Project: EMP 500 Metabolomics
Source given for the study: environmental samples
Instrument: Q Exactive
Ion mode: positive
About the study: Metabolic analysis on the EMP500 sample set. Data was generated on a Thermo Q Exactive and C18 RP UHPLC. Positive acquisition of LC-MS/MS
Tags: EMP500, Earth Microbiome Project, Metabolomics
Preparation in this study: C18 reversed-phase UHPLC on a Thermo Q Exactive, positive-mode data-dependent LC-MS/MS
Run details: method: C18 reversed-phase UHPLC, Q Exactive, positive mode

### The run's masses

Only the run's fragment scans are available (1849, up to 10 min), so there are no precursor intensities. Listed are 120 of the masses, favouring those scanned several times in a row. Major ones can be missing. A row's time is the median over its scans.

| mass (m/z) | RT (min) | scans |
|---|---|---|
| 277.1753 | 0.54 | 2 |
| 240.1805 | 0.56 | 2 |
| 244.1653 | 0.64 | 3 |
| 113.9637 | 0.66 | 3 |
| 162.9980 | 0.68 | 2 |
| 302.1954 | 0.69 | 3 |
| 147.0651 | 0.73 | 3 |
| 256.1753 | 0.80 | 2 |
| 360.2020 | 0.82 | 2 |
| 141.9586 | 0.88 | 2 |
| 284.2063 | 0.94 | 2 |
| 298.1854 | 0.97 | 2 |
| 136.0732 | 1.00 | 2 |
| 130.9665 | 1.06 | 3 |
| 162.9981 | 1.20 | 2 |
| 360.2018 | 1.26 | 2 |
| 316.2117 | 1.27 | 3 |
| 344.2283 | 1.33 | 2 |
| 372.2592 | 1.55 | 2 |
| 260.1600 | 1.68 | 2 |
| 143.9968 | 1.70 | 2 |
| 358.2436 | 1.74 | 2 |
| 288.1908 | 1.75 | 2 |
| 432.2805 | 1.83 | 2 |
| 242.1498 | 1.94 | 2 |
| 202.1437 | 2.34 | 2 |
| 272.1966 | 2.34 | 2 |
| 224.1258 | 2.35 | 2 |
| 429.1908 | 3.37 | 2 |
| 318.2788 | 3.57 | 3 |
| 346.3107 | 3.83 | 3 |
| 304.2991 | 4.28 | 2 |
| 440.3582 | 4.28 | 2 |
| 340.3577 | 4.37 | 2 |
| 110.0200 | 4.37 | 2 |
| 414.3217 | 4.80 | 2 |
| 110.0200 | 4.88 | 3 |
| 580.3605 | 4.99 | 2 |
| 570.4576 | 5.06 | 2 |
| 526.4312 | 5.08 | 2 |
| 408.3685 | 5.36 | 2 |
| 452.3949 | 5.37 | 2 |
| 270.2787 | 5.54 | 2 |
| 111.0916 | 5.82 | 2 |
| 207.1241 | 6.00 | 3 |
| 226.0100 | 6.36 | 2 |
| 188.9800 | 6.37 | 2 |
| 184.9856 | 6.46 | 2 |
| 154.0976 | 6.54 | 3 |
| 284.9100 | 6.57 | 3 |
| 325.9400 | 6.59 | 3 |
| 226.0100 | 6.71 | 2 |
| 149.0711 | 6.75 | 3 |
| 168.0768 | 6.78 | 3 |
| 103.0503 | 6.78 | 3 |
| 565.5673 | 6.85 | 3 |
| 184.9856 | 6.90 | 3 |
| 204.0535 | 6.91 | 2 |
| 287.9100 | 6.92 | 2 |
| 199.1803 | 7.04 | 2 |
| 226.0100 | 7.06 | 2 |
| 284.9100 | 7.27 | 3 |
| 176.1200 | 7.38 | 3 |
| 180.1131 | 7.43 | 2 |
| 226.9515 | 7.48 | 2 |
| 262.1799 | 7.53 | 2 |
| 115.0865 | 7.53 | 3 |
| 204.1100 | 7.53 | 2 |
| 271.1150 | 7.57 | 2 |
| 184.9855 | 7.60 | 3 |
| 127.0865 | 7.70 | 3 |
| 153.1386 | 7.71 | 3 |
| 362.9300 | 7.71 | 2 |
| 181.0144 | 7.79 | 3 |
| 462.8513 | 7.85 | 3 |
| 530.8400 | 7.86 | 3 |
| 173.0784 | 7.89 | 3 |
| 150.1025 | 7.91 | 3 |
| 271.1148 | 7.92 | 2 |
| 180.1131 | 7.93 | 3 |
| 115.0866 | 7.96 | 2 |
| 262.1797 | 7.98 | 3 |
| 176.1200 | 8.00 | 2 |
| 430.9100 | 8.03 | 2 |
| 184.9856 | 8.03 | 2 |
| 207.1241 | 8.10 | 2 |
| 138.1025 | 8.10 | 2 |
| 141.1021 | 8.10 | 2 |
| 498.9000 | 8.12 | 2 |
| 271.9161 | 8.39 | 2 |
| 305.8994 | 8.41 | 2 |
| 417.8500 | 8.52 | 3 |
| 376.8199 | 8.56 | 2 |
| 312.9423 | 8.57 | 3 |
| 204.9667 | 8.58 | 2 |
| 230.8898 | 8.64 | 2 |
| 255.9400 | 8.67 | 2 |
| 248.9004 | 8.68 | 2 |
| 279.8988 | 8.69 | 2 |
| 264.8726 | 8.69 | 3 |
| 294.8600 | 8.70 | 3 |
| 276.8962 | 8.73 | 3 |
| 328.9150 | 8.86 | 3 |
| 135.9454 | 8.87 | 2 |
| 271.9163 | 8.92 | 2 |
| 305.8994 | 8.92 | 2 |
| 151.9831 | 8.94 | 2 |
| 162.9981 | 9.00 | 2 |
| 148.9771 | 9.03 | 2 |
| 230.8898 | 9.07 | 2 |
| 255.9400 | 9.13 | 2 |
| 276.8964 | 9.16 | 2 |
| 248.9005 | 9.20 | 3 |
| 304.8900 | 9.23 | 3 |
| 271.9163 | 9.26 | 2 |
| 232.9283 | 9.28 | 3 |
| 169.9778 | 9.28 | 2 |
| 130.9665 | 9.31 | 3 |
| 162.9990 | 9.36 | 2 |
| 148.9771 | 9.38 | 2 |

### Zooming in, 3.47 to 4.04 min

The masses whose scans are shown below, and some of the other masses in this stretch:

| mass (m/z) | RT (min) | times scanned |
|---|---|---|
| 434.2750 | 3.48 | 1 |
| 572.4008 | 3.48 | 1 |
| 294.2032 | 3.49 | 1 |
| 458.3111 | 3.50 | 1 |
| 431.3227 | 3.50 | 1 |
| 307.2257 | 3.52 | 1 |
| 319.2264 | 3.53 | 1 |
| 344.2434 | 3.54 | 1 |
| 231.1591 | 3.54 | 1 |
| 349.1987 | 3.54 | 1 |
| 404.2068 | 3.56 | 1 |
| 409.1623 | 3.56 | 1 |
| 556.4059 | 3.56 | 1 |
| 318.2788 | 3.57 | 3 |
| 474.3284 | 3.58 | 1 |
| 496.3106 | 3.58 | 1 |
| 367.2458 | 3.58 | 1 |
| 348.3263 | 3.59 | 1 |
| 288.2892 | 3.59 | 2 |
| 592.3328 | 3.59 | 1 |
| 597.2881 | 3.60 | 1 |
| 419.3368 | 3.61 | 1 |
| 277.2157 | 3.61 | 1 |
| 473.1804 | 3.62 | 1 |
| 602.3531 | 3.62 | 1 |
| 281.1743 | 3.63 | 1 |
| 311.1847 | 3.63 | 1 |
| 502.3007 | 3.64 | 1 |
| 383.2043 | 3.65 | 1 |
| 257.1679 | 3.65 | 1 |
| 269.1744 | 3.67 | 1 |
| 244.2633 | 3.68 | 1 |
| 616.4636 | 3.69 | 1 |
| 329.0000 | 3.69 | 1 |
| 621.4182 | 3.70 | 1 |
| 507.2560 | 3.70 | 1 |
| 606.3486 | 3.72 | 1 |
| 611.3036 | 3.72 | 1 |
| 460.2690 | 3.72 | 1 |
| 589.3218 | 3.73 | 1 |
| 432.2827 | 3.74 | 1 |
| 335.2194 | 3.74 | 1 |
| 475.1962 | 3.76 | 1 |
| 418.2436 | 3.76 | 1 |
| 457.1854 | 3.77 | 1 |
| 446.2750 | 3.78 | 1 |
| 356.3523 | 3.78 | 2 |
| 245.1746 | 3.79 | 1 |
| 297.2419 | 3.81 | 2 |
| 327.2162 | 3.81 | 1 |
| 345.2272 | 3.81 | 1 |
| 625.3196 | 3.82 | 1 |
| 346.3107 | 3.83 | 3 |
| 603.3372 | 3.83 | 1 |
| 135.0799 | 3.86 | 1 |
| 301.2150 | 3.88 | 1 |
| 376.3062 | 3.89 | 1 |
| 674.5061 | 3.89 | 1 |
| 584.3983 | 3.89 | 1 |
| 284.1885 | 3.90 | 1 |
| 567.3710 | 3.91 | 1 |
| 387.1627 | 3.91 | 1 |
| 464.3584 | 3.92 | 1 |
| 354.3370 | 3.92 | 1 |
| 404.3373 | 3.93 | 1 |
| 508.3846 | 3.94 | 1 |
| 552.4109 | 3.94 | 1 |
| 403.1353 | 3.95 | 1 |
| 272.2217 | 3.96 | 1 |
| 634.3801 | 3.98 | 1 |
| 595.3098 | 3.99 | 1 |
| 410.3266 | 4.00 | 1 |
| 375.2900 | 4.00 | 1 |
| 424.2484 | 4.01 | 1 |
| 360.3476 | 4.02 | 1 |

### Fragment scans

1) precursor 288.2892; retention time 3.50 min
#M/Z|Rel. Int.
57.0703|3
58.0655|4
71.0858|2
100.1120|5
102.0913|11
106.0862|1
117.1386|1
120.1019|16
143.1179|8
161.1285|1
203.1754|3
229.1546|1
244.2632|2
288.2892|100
C17H38NO2+; most likely C17H38NO2 as [M]+. No structure assigned. (p = 0.81).
Chance of each structure for C17H38NO2 [M]+: dodecyl-bis(2-hydroxyethyl)-methylazanium, CCCCCCCCCCCC[N+](C)(CCO)CCO 0.50; 2,3-dihydroxypropyl-dodecyl-dimethylazanium, CCCCCCCCCCCC[N+](C)(C)CC(O)CO 0.06; something else 0.44
Peak assignments: 288.2892: precursor; 244.2632: C15H34NO+; 120.1019: C5H14NO2+; 106.0862: C4H12NO2+; 102.0913: C5H12NO+; 100.1120: C6H14N+; 71.0858: C5H11+; 58.0655: C3H8N+; 57.0703: C4H9+

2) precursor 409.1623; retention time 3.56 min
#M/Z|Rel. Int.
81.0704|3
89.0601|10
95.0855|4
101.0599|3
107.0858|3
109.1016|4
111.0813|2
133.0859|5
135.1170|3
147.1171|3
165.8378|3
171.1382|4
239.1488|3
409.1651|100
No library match. Ranked ion formulas (unconfirmed): C17H30O9P+ 0.72; C22H26NaO6+ 0.08. If right, neutral C17H29O9P, [M+H]+. If C17H30O9P+: assigned product ions: 239.1488 C10H23O6+, 171.1382 C10H19O2+, 147.1171 C11H15+, 135.1170 C10H15+, 133.0859 C6H13O3+, 111.0813 C7H11O+, 109.1016 C8H13+, 107.0858 C8H11+, 101.0599 C5H9O2+, 95.0855 C7H11+, 89.0601 C4H9O2+, 81.0704 C6H9+.

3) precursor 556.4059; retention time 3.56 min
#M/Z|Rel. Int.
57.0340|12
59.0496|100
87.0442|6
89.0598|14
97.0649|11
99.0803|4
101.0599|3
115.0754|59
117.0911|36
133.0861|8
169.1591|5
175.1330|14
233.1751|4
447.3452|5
C27H58NO10+; most likely C27H54O10 as [M+NH4]+. No structure assigned. (p = 0.93). Likely class: Organooxygen compounds.
Chance of each structure for C27H54O10 [M+NH4]+: CC(O)COC(C)COC(C)COC(C)COC(C)COC(C)COC(C)COC(C)COCC1CO1 (in silico) 0.11; CC(CO)OCC(C)OCC(C)OCC(C)OCC(C)OCC(C)OCC(C)OCC(C)OCC1CO1 (in silico) 0.03; something else 0.86
Peak assignments: 233.1751: C12H25O4+; 175.1330: C9H19O3+; 169.1591: C11H21O+; 133.0861: C6H13O3+; 117.0911: C6H13O2+; 115.0754: C6H11O2+; 97.0649: C6H9O+; 89.0598: C4H9O2+; 87.0442: C4H7O2+; 59.0496: C3H7O+; 57.0340: C3H5O+

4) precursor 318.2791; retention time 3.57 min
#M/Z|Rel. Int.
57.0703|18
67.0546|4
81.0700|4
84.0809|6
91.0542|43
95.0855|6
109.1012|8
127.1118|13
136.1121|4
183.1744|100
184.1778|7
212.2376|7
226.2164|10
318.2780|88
C21H36NO+; most likely C21H36NO as [M]+. No structure assigned. (p = 0.77). Likely class: Benzene and substituted derivatives.
Chance of each structure for C21H36NO [M]+: CCCCCCCC(=O)CCCC[N+](C)(C)Cc1ccccc1 (in silico) 0.19; something else 0.81
Peak assignments: 318.2780: precursor; 226.2164: C14H28NO+; 212.2376: C14H30N+; 183.1744: C12H23O+; 136.1121: C9H14N+; 127.1118: C8H15O+; 109.1012: C8H13+; 95.0855: C7H11+; 91.0542: C7H7+; 84.0809: C5H10N+; 57.0703: C4H9+

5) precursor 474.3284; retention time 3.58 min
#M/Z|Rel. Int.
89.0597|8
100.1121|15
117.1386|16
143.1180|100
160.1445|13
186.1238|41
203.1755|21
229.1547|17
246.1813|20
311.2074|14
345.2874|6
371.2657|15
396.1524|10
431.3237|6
C22H44N5O6+; most likely C22H43N5O6 as [M+H]+. No structure assigned. (p = 0.88).
Chance of each structure for C22H43N5O6 [M+H]+: CC(C)OC(=O)NCCCCCCNC(=O)NC(=O)NCCCCCCNC(=O)OC(C)C (in silico) 0.16; CCCOC(=O)NCCCCCCNC(=O)NC(=O)NCCCCCCNC(=O)OCCC (in silico) 0.03; something else 0.81
Peak assignments: 431.3237: C21H43N4O5+; 371.2657: C18H35N4O4+; 311.2074: C15H27N4O3+; 246.1813: C11H24N3O3+; 229.1547: C11H21N2O3+; 203.1755: C10H23N2O2+; 186.1238: C8H16N3O2+; 160.1445: C7H18N3O+; 143.1180: C7H15N2O+; 117.1386: C6H17N2+; 100.1121: C6H14N+

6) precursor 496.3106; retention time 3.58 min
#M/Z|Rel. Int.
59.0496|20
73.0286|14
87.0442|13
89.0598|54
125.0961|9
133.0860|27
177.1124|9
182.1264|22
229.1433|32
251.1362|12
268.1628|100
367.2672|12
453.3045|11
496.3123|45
Comes out with scan 5, and the two masses fit one molecule, C22H43N5O6, as [M+H]+ there and [M+Na]+ here. Without that clue: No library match. No confident formula. Precursor loses HNCO to 453.3045, C5H7NO3 to 367.2672. Small ions: 133.0860 C6H13O3+, 125.0961 C8H13O+, 89.0598 C4H9O2+, 87.0442 C4H7O2+, 73.0286 C3H5O2+, 59.0496 C3H7O+.

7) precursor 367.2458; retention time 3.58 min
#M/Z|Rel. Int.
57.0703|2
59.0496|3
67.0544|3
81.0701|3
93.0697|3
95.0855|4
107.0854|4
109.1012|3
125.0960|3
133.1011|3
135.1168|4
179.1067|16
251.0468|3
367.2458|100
Best ion formula, uncertain: C21H35O5+. This scan alone may not settle the call. (p = 0.59).
Peak assignments: 367.2458: precursor; 179.1067: C11H15O2+; 135.1168: C10H15+; 133.1011: C10H13+; 125.0960: C8H13O+; 109.1012: C8H13+; 107.0854: C8H11+; 95.0855: C7H11+; 93.0697: C7H9+; 81.0701: C6H9+; 67.0544: C5H7+; 59.0496: C3H7O+; 57.0703: C4H9+

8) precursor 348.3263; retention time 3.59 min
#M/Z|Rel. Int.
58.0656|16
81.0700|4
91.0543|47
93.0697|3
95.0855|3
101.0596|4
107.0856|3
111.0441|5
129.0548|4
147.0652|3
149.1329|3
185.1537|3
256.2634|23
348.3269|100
C23H42NO+; most likely C23H42NO as [M]+. No structure assigned. (p = 0.89). Likely class: Benzene and substituted derivatives.
Chance of each structure for C23H42NO [M]+: CCCCCCCCCCCCC(O)C[N+](C)(C)Cc1ccccc1 (in silico) 0.08; CC(O)CCCCCCCCCCCC[N+](C)(C)Cc1ccccc1 (in silico) 0.03; something else 0.89
Peak assignments: 348.3269: precursor; 256.2634: C16H34NO+; 149.1329: C11H17+; 107.0856: C8H11+; 95.0855: C7H11+; 93.0697: C7H9+; 91.0543: C7H7+; 81.0700: C6H9+; 58.0656: C3H8N+

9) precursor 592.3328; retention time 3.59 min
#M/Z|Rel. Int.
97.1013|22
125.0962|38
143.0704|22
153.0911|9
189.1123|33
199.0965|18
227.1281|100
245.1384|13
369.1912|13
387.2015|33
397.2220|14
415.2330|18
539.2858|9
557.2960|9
Best ion formula, uncertain: C28H50NO12+.
Peak assignments: 557.2960: C28H45O11+; 539.2858: C28H43O10+; 415.2330: C21H35O8+; 397.2220: C21H33O7+; 387.2015: C19H31O8+; 369.1912: C19H29O7+; 245.1384: C12H21O5+; 227.1281: C12H19O4+; 199.0965: C10H15O4+; 189.1123: C9H17O4+; 153.0911: C9H13O2+; 143.0704: C7H11O3+; 125.0962: C8H13O+; 97.1013: C7H13+

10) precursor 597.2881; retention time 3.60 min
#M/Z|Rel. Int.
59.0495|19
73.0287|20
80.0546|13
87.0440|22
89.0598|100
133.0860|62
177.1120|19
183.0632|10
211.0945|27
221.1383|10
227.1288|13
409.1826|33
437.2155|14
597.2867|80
C28H46NaO12+; most likely C28H46O12 as [M+Na]+. No structure assigned. (p = 0.87).
Peak assignments: 597.2867: precursor; 409.1826: C19H30NaO8+; 227.1288: C12H19O4+; 221.1383: C10H21O5+; 211.0945: C9H16NaO4+; 183.0632: C7H12NaO4+; 177.1120: C8H17O4+; 133.0860: C6H13O3+; 89.0598: C4H9O2+; 87.0440: C4H7O2+; 73.0287: C3H5O2+; 59.0495: C3H7O+

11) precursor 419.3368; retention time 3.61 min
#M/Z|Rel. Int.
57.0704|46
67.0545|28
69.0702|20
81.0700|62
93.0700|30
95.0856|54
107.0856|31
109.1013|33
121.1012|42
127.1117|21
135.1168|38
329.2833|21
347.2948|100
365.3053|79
Best ion formula, uncertain: C23H47O6+. This ion alone may not settle the call. (p = 0.77).
Peak assignments: 365.3053: C23H41O3+; 347.2948: C23H39O2+; 329.2833: C23H37O+; 135.1168: C10H15+; 127.1117: C8H15O+; 121.1012: C9H13+; 109.1013: C8H13+; 107.0856: C8H11+; 95.0856: C7H11+; 93.0700: C7H9+; 81.0700: C6H9+; 69.0702: C5H9+; 67.0545: C5H7+; 57.0704: C4H9+

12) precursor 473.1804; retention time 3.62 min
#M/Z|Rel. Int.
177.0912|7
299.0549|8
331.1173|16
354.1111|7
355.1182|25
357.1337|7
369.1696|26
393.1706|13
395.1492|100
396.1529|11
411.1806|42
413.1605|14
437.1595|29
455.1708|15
C25H29O9+; most likely C25H28O9 as [M+H]+. No structure assigned. (p = 0.97).
Chance of each structure for C25H28O9 [M+H]+: CCCCCc1c2c(cc(O)c1C(=O)O)OC(=O)c1c(cc(OC)cc1C(=O)CCC(C)O)O2 (in silico) 0.13; something else 0.87
Peak assignments: 455.1708: C25H27O8+; 437.1595: C25H25O7+; 413.1605: C23H25O7+; 411.1806: C24H27O6+; 395.1492: C23H23O6+; 393.1706: C24H25O5+; 369.1696: C22H25O5+; 357.1337: C20H21O6+; 355.1182: C20H19O6+; 331.1173: C18H19O6+; 299.0549: C16H11O6+; 177.0912: C11H13O2+

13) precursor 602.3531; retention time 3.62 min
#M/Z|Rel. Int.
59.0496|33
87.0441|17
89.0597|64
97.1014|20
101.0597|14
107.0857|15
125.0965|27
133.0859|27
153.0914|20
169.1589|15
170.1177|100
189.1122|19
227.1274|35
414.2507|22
Best ion formula, uncertain: C30H52NO11+. (p = 0.57).
Peak assignments: 414.2507: C21H36NO7+; 227.1274: C12H19O4+; 189.1122: C9H17O4+; 170.1177: C9H16NO2+; 169.1589: C11H21O+; 153.0914: C9H13O2+; 133.0859: C6H13O3+; 125.0965: C8H13O+; 107.0857: C8H11+; 101.0597: C5H9O2+; 97.1014: C7H13+; 89.0597: C4H9O2+; 87.0441: C4H7O2+; 59.0496: C3H7O+

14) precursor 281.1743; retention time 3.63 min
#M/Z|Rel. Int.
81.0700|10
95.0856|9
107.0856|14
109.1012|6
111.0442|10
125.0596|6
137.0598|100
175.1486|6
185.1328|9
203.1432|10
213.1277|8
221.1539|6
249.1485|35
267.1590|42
C16H25O4+; most likely C16H24O4 as [M+H]+. No structure assigned. (p = 0.86).
Peak assignments: 267.1590: C15H23O4+; 249.1485: C15H21O3+; 221.1539: C14H21O2+; 213.1277: C15H17O+; 203.1432: C14H19O+; 185.1328: C14H17+; 175.1486: C13H19+; 137.0598: C8H9O2+; 125.0596: C7H9O2+; 111.0442: C6H7O2+; 109.1012: C8H13+; 107.0856: C8H11+; 95.0856: C7H11+; 81.0700: C6H9+

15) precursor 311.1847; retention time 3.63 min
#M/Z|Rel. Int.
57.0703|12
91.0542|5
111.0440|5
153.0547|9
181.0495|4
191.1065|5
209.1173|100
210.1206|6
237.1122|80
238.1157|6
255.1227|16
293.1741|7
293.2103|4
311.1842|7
C17H27O5+; most likely C17H26O5 as [M+H]+. No structure assigned. (p = 0.88).
Peak assignments: 311.1842: precursor; 293.1741: C17H25O4+; 255.1227: C13H19O5+; 237.1122: C13H17O4+; 209.1173: C12H17O3+; 191.1065: C12H15O2+; 181.0495: C9H9O4+; 153.0547: C8H9O3+; 111.0440: C6H7O2+; 91.0542: C7H7+; 57.0703: C4H9+

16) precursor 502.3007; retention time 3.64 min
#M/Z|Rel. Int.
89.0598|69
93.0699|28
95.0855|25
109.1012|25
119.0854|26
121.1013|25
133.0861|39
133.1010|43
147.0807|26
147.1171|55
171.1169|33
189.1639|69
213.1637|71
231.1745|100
Tentatively the lipid MGMG 16:4 (C25H40O9, [M+NH4]+). (p = 0.50).
Peak assignments: 231.1745: C16H23O+; 213.1637: C16H21+; 189.1639: C14H21+; 171.1169: C13H15+; 147.1171: C11H15+; 147.0807: C10H11O+; 133.1010: C10H13+; 133.0861: C6H13O3+; 121.1013: C9H13+; 119.0854: C9H11+; 109.1012: C8H13+; 95.0855: C7H11+; 93.0699: C7H9+; 89.0598: C4H9O2+

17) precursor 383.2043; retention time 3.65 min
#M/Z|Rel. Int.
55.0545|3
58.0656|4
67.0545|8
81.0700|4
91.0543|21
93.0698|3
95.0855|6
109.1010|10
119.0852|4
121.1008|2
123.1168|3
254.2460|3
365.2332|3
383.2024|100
C18H32NaO7+; most likely C18H32O7 as [M+Na]+. No structure assigned. This scan alone may not settle the call. (p = 0.85).
Chance of each structure for C18H32O7 [M+Na]+: CC1OC(OC2CCC(OC3CCC(O)OC3C)OC2C)CCC1O 0.04; Stagonosporaic acid B, CCC(C)C(O)C(=O)OC(C(=O)OC(C(=O)O)C(C)CC)C(C)CC 0.04; CCCC(O)CC(=O)OC(CCC)CC(=O)OC(CCC)CC(=O)O (in silico) 0.04; something else 0.88
Peak assignments: 383.2024: precursor; 123.1168: C9H15+; 121.1008: C9H13+; 119.0852: C9H11+; 109.1010: C8H13+; 95.0855: C7H11+; 93.0698: C7H9+; 91.0543: C7H7+; 81.0700: C6H9+; 67.0545: C5H7+; 55.0545: C4H7+

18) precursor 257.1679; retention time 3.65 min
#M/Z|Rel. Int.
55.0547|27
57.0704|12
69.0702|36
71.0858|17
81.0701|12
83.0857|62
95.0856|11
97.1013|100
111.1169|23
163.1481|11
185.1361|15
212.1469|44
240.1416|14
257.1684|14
The ion is C13H25N2OS+. (p = 0.99).
Peak assignments: 257.1684: precursor; 240.1416: C13H22NOS+; 212.1469: C12H22NS+; 185.1361: C11H21S+; 163.1481: C12H19+; 111.1169: C8H15+; 97.1013: C7H13+; 95.0856: C7H11+; 83.0857: C6H11+; 81.0701: C6H9+; 71.0858: C5H11+; 69.0702: C5H9+; 57.0704: C4H9+; 55.0547: C4H7+

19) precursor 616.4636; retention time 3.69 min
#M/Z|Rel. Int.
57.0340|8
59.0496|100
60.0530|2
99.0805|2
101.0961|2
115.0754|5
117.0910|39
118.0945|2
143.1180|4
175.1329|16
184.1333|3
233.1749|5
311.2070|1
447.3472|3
Likely PPG (10), CC(O)COC(C)COC(C)COC(C)COC(C)COC(C)COC(C)COC(C)COC(C)COC(C)CO (C30H62O11, [M+NH4]+). (p = 0.81). Likely class: Organooxygen compounds.
Chance of each structure for C30H62O11 [M+NH4]+: PPG (10), CC(O)COC(C)COC(C)COC(C)COC(C)COC(C)COC(C)COC(C)COC(C)COC(C)CO 0.81; CC(O)COC(C)COC(C)COC(C)COC(C)COCC(C)OCC(C)OCC(C)OCC(C)OCC(C)O 0.06; something else 0.13
Peak assignments: 233.1749: C12H25O4+; 175.1329: C9H19O3+; 117.0910: C6H13O2+; 115.0754: C6H11O2+; 59.0496: C3H7O+; 57.0340: C3H5O+

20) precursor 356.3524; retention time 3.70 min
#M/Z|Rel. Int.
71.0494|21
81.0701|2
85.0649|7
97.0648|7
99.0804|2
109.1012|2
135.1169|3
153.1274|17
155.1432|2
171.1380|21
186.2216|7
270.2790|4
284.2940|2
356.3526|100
Best ion formula, uncertain: C22H46NO2+. This scan alone may not settle the call. (p = 0.75).
Peak assignments: 356.3526: precursor; 284.2940: C18H38NO+; 270.2790: C17H36NO+; 186.2216: C12H28N+; 171.1380: C10H19O2+; 155.1432: C10H19O+; 153.1274: C10H17O+; 135.1169: C10H15+; 109.1012: C8H13+; 99.0804: C6H11O+; 97.0648: C6H9O+; 85.0649: C5H9O+; 81.0701: C6H9+; 71.0494: C4H7O+

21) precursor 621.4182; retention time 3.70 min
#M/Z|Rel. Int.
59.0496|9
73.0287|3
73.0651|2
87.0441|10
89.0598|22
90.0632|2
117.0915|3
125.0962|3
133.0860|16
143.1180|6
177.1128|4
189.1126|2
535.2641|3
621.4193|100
Comes out with scan 19, and the two masses fit one molecule, C30H62O11, as [M+NH4]+ there and [M+Na]+ here. So this ion is probably C30H62NaO11+.
Peak assignments: 621.4193: precursor; 189.1126: C9H17O4+; 177.1128: C8H17O4+; 133.0860: C6H13O3+; 125.0962: C8H13O+; 117.0915: C6H13O2+; 89.0598: C4H9O2+; 87.0441: C4H7O2+; 73.0651: C4H9O+; 73.0287: C3H5O2+; 59.0496: C3H7O+

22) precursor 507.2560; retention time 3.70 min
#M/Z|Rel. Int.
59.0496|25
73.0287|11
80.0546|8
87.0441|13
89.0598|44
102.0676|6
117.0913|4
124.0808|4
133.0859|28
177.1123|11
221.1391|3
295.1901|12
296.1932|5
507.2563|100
Appears at about the same time as scan 16, and the two masses fit one molecule, C25H40O9, as [M+NH4]+ there and [M+Na]+ here. So this ion is probably C25H40NaO9+.
Peak assignments: 507.2563: precursor; 295.1901: C17H27O4+; 221.1391: C10H21O5+; 177.1123: C8H17O4+; 133.0859: C6H13O3+; 117.0913: C6H13O2+; 89.0598: C4H9O2+; 87.0441: C4H7O2+; 73.0287: C3H5O2+; 59.0496: C3H7O+

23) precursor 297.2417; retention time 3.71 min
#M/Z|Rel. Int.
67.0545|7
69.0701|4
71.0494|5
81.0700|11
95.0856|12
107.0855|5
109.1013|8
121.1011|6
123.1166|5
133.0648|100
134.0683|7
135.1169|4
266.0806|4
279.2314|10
The ion is C18H33O3+. (p = 1.00).
Peak assignments: 279.2314: C18H31O2+; 135.1169: C10H15+; 133.0648: C9H9O+; 123.1166: C9H15+; 121.1011: C9H13+; 109.1013: C8H13+; 107.0855: C8H11+; 95.0856: C7H11+; 81.0700: C6H9+; 71.0494: C4H7O+; 67.0545: C5H7+

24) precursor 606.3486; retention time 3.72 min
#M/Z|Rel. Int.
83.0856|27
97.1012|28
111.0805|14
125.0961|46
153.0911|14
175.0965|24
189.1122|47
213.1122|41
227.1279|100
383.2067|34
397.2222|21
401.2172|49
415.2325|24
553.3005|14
Best ion formula, uncertain: C29H52NO12+.
Peak assignments: 553.3005: C29H45O10+; 415.2325: C21H35O8+; 401.2172: C20H33O8+; 397.2222: C21H33O7+; 383.2067: C20H31O7+; 227.1279: C12H19O4+; 213.1122: C11H17O4+; 189.1122: C9H17O4+; 175.0965: C8H15O4+; 153.0911: C9H13O2+; 125.0961: C8H13O+; 111.0805: C7H11O+; 97.1012: C7H13+; 83.0856: C6H11+

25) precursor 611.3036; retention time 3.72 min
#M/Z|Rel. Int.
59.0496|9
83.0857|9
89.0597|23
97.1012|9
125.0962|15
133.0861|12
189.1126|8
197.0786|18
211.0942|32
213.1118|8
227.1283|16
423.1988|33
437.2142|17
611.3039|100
Best ion formula, uncertain: C29H48NaO12+.
Peak assignments: 611.3039: precursor; 437.2142: C21H34NaO8+; 423.1988: C20H32NaO8+; 227.1283: C12H19O4+; 213.1118: C11H17O4+; 211.0942: C9H16NaO4+; 197.0786: C8H14NaO4+; 189.1126: C9H17O4+; 133.0861: C6H13O3+; 125.0962: C8H13O+; 97.1012: C7H13+; 89.0597: C4H9O2+; 83.0857: C6H11+; 59.0496: C3H7O+

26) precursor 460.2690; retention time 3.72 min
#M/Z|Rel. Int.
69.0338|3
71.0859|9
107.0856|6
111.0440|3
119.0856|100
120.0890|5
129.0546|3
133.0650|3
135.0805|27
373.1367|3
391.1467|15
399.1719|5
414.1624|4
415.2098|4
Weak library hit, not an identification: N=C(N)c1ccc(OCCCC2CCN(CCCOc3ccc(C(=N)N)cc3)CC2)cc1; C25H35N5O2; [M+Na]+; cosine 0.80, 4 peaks. Ranked ion formulas (unconfirmed): C26H38NO6+ 0.43. Small ions: 135.0805 C9H11O+, 119.0856 C9H11+, 107.0856 C8H11+, 71.0859 C5H11+.

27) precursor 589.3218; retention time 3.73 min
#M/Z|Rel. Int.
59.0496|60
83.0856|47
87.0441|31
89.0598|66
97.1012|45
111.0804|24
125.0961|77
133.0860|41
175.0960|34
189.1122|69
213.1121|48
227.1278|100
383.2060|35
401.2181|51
Best ion formula, uncertain: C29H49O12+.
Peak assignments: 401.2181: C20H33O8+; 383.2060: C20H31O7+; 227.1278: C12H19O4+; 213.1121: C11H17O4+; 189.1122: C9H17O4+; 175.0960: C8H15O4+; 133.0860: C6H13O3+; 125.0961: C8H13O+; 111.0804: C7H11O+; 97.1012: C7H13+; 89.0598: C4H9O2+; 87.0441: C4H7O2+; 83.0856: C6H11+; 59.0496: C3H7O+

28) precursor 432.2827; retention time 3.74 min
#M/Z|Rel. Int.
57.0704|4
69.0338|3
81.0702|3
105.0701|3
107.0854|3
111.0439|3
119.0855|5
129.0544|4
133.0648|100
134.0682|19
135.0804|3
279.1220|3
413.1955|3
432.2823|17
Tentatively Nonaethylene glycol, OCCOCCOCCOCCOCCOCCOCCOCCOCCO (C18H38O10, [M+NH4]+). This scan alone may not settle the call. (p = 0.63).
Chance of each structure for C18H38O10 [M+NH4]+: Nonaethylene glycol, OCCOCCOCCOCCOCCOCCOCCOCCOCCO 0.63; something else 0.37
Peak assignments: 432.2823: precursor; 133.0648: C9H9O+; 119.0855: C9H11+

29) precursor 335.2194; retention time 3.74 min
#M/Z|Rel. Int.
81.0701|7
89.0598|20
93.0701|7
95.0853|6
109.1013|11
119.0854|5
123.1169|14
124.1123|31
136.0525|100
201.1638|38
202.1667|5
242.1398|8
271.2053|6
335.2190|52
Best ion formula, uncertain: C18H32NaO4+. This scan alone may not settle the call. (p = 0.85).
Peak assignments: 335.2190: precursor; 201.1638: C15H21+; 136.0525: C8H8O2+•; 123.1169: C9H15+; 119.0854: C9H11+; 109.1013: C8H13+; 95.0853: C7H11+; 93.0701: C7H9+; 81.0701: C6H9+

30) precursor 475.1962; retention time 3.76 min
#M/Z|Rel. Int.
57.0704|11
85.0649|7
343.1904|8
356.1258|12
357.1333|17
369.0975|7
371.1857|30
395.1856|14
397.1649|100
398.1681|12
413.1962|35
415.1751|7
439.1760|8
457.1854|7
Tentatively Lobariolcarboxylic acid (Lobarin), CCCCCc1c(Oc2cc(OC)cc3c2C(=O)OC3(O)CCCC)c(O)cc(O)c1C(=O)O (C25H30O9, [M+H]+). (p = 0.52).
Chance of each structure for C25H30O9 [M+H]+: Lobariolcarboxylic acid (Lobarin), CCCCCc1c(Oc2cc(OC)cc3c2C(=O)OC3(O)CCCC)c(O)cc(O)c1C(=O)O 0.52; something else 0.48
Peak assignments: 457.1854: C25H29O8+; 439.1760: C25H27O7+; 415.1751: C23H27O7+; 413.1962: C24H29O6+; 397.1649: C23H25O6+; 395.1856: C24H27O5+; 371.1857: C22H27O5+; 357.1333: C20H21O6+; 356.1258: C20H20O6+•; 343.1904: C21H27O4+; 85.0649: C5H9O+; 57.0704: C4H9+

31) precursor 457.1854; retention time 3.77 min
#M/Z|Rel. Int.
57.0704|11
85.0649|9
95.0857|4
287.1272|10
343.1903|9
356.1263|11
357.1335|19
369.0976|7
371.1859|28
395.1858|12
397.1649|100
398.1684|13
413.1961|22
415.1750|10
Appears at about the same time as scan 30, and the two masses fit one molecule, C25H30O9, as [M+H]+ there and [M+H-H2O]+ here. The ion is then C25H29O8+.
Peak assignments: 415.1750: C23H27O7+; 413.1961: C24H29O6+; 397.1649: C23H25O6+; 395.1858: C24H27O5+; 371.1859: C22H27O5+; 369.0976: C20H17O7+; 357.1335: C20H21O6+; 356.1263: C20H20O6+•; 343.1903: C21H27O4+; 287.1272: C17H19O4+; 85.0649: C5H9O+; 57.0704: C4H9+

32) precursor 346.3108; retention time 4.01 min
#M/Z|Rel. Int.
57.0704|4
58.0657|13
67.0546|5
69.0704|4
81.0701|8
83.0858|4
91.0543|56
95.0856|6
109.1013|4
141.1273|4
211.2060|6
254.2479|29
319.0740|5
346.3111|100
Tentatively CC(=O)CCCCCCCCCCCC[N+](C)(C)Cc1ccccc1 or a related isomer (C23H40NO, [M]+). (p = 0.68). Likely class: Benzene and substituted derivatives.
Peak assignments: 346.3111: precursor; 254.2479: C16H32NO+; 211.2060: C14H27O+; 141.1273: C9H17O+; 109.1013: C8H13+; 95.0856: C7H11+; 91.0543: C7H7+; 83.0858: C6H11+; 81.0701: C6H9+; 69.0704: C5H9+; 67.0546: C5H7+; 58.0657: C3H8N+; 57.0704: C4H9+

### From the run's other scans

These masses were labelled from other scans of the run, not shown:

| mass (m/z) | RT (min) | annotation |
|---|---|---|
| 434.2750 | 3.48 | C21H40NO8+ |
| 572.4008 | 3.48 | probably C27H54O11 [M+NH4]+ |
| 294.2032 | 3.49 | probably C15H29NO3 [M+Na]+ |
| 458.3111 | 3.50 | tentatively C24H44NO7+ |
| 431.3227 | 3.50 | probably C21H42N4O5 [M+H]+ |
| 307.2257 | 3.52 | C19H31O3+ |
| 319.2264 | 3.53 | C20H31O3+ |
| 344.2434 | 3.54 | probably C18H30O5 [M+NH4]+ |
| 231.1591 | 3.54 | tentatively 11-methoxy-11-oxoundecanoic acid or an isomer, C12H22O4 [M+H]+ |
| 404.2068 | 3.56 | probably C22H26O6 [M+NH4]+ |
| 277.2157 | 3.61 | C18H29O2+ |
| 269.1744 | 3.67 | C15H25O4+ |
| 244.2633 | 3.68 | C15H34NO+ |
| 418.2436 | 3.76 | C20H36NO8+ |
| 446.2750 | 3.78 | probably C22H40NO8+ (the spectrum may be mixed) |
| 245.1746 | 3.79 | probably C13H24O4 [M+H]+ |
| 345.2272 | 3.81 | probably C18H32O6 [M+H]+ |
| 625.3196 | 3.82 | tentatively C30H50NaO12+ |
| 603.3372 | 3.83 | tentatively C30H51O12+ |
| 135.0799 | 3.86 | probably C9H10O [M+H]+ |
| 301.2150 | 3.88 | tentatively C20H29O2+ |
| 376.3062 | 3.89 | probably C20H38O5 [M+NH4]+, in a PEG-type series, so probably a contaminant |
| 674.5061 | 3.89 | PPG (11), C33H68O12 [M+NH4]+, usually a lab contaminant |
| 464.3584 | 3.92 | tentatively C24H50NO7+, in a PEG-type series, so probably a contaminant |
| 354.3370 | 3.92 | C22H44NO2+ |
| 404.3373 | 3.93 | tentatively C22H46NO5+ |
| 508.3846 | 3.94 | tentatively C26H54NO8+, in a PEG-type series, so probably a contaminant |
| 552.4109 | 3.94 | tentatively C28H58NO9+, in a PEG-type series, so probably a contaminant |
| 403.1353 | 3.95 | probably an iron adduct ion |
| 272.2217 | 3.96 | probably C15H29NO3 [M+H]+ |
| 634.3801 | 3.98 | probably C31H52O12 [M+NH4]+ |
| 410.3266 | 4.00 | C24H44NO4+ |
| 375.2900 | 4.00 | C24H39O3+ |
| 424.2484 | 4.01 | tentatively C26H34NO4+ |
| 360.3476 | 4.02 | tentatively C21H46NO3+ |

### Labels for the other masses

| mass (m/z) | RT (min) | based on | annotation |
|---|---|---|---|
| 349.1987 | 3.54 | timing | probably [M+Na]+ of the molecule that gives 344.2434 (C18H30O5) |
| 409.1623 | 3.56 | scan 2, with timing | probably [M+Na]+ of the molecule that gives 404.2068 (C22H26O6) |
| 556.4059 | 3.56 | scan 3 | probably C27H54O10 [M+NH4]+ |
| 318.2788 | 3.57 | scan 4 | probably C21H36NO [M]+ |
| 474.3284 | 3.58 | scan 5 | probably C22H43N5O6 [M+H]+ |
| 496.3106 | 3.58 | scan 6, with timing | probably [M+Na]+ of the molecule that gives 474.3284 (C22H43N5O6) |
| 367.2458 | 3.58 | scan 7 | tentatively C21H35O5+ |
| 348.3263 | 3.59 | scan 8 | probably C23H42NO [M]+ |
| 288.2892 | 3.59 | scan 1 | probably C17H38NO2 [M]+ |
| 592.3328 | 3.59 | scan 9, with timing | probably [M+NH4]+ of the molecule that gives 597.2881 (C28H46O12) |
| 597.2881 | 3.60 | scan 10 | probably C28H46O12 [M+Na]+ |
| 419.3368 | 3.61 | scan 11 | tentatively C23H47O6+ |
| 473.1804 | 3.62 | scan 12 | probably C25H28O9 [M+H]+ |
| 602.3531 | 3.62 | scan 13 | tentatively C30H52NO11+ |
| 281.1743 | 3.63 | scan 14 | probably C16H24O4 [M+H]+ |
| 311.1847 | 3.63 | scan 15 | probably C17H26O5 [M+H]+ |
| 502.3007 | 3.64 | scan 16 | tentatively MGMG 16:4, C25H40O9 [M+NH4]+ |
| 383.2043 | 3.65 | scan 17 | probably C18H32O7 [M+Na]+ |
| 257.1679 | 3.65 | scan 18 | C13H25N2OS+ |
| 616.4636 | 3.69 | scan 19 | likely PPG (10), C30H62O11 [M+NH4]+, usually a lab contaminant |
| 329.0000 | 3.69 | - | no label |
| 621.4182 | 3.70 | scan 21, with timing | probably [M+Na]+ of the molecule that gives 616.4636 (likely PPG (10)), usually a lab contaminant |
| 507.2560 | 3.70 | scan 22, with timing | probably [M+Na]+ of the molecule that gives 502.3007 (tentatively MGMG 16:4) |
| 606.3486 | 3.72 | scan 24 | tentatively C29H52NO12+ |
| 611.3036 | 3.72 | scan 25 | tentatively C29H48NaO12+ |
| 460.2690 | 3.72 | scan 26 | no label |
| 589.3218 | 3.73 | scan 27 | tentatively C29H49O12+ |
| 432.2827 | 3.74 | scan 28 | tentatively Nonaethylene glycol, C18H38O10 [M+NH4]+, usually a lab contaminant |
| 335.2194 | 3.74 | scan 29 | tentatively C18H32NaO4+ |
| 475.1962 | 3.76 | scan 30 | tentatively Lobariolcarboxylic acid (Lobarin), C25H30O9 [M+H]+ |
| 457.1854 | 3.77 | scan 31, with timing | probably [M+H-H2O]+ of the molecule that gives 475.1962 (tentatively Lobariolcarboxylic acid (Lobarin)) |
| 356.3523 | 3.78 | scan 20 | tentatively C22H46NO2+ |
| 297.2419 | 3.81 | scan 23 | C18H33O3+ |
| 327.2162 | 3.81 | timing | probably [M+H-H2O]+ of the molecule that gives 345.2272 (C18H32O6) |
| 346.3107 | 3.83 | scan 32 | tentatively CC(=O)CCCCCCCCCCCC[N+](C)(C)Cc1ccccc1 or an isomer, C23H40NO [M]+, usually a lab contaminant |
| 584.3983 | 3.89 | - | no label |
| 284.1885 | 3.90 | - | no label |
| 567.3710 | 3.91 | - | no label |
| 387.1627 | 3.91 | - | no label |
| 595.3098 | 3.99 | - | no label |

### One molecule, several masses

- At 3.54 min, 2 masses probably come from one molecule, C18H30O5: 344.2434 [M+NH4]+ and 349.1987 [M+Na]+.
- At 3.56 min, 2 masses probably come from one molecule, C22H26O6: 404.2068 [M+NH4]+ and 409.1623 [M+Na]+.
- At 3.58 min, 2 masses probably come from one molecule, C22H43N5O6: 474.3284 [M+H]+ and 496.3106 [M+Na]+.
- At 3.60 min, 2 masses probably come from one molecule, C28H46O12: 597.2881 [M+Na]+ and 592.3328 [M+NH4]+.
- At 3.64 min, 2 masses probably come from one molecule, tentatively MGMG 16:4 (C25H40O9): 502.3007 [M+NH4]+ and 507.2560 [M+Na]+.
- At 3.69 min, 2 masses probably come from one molecule, likely PPG (10) (C30H62O11), usually a lab contaminant: 616.4636 [M+NH4]+ and 621.4182 [M+Na]+.
- At 3.76 min, 2 masses probably come from one molecule, tentatively Lobariolcarboxylic acid (Lobarin) (C25H30O9): 475.1962 [M+H]+ and 457.1854 [M+H-H2O]+.
- At 3.81 min, 2 masses probably come from one molecule, C18H32O6: 345.2272 [M+H]+ and 327.2162 [M+H-H2O]+.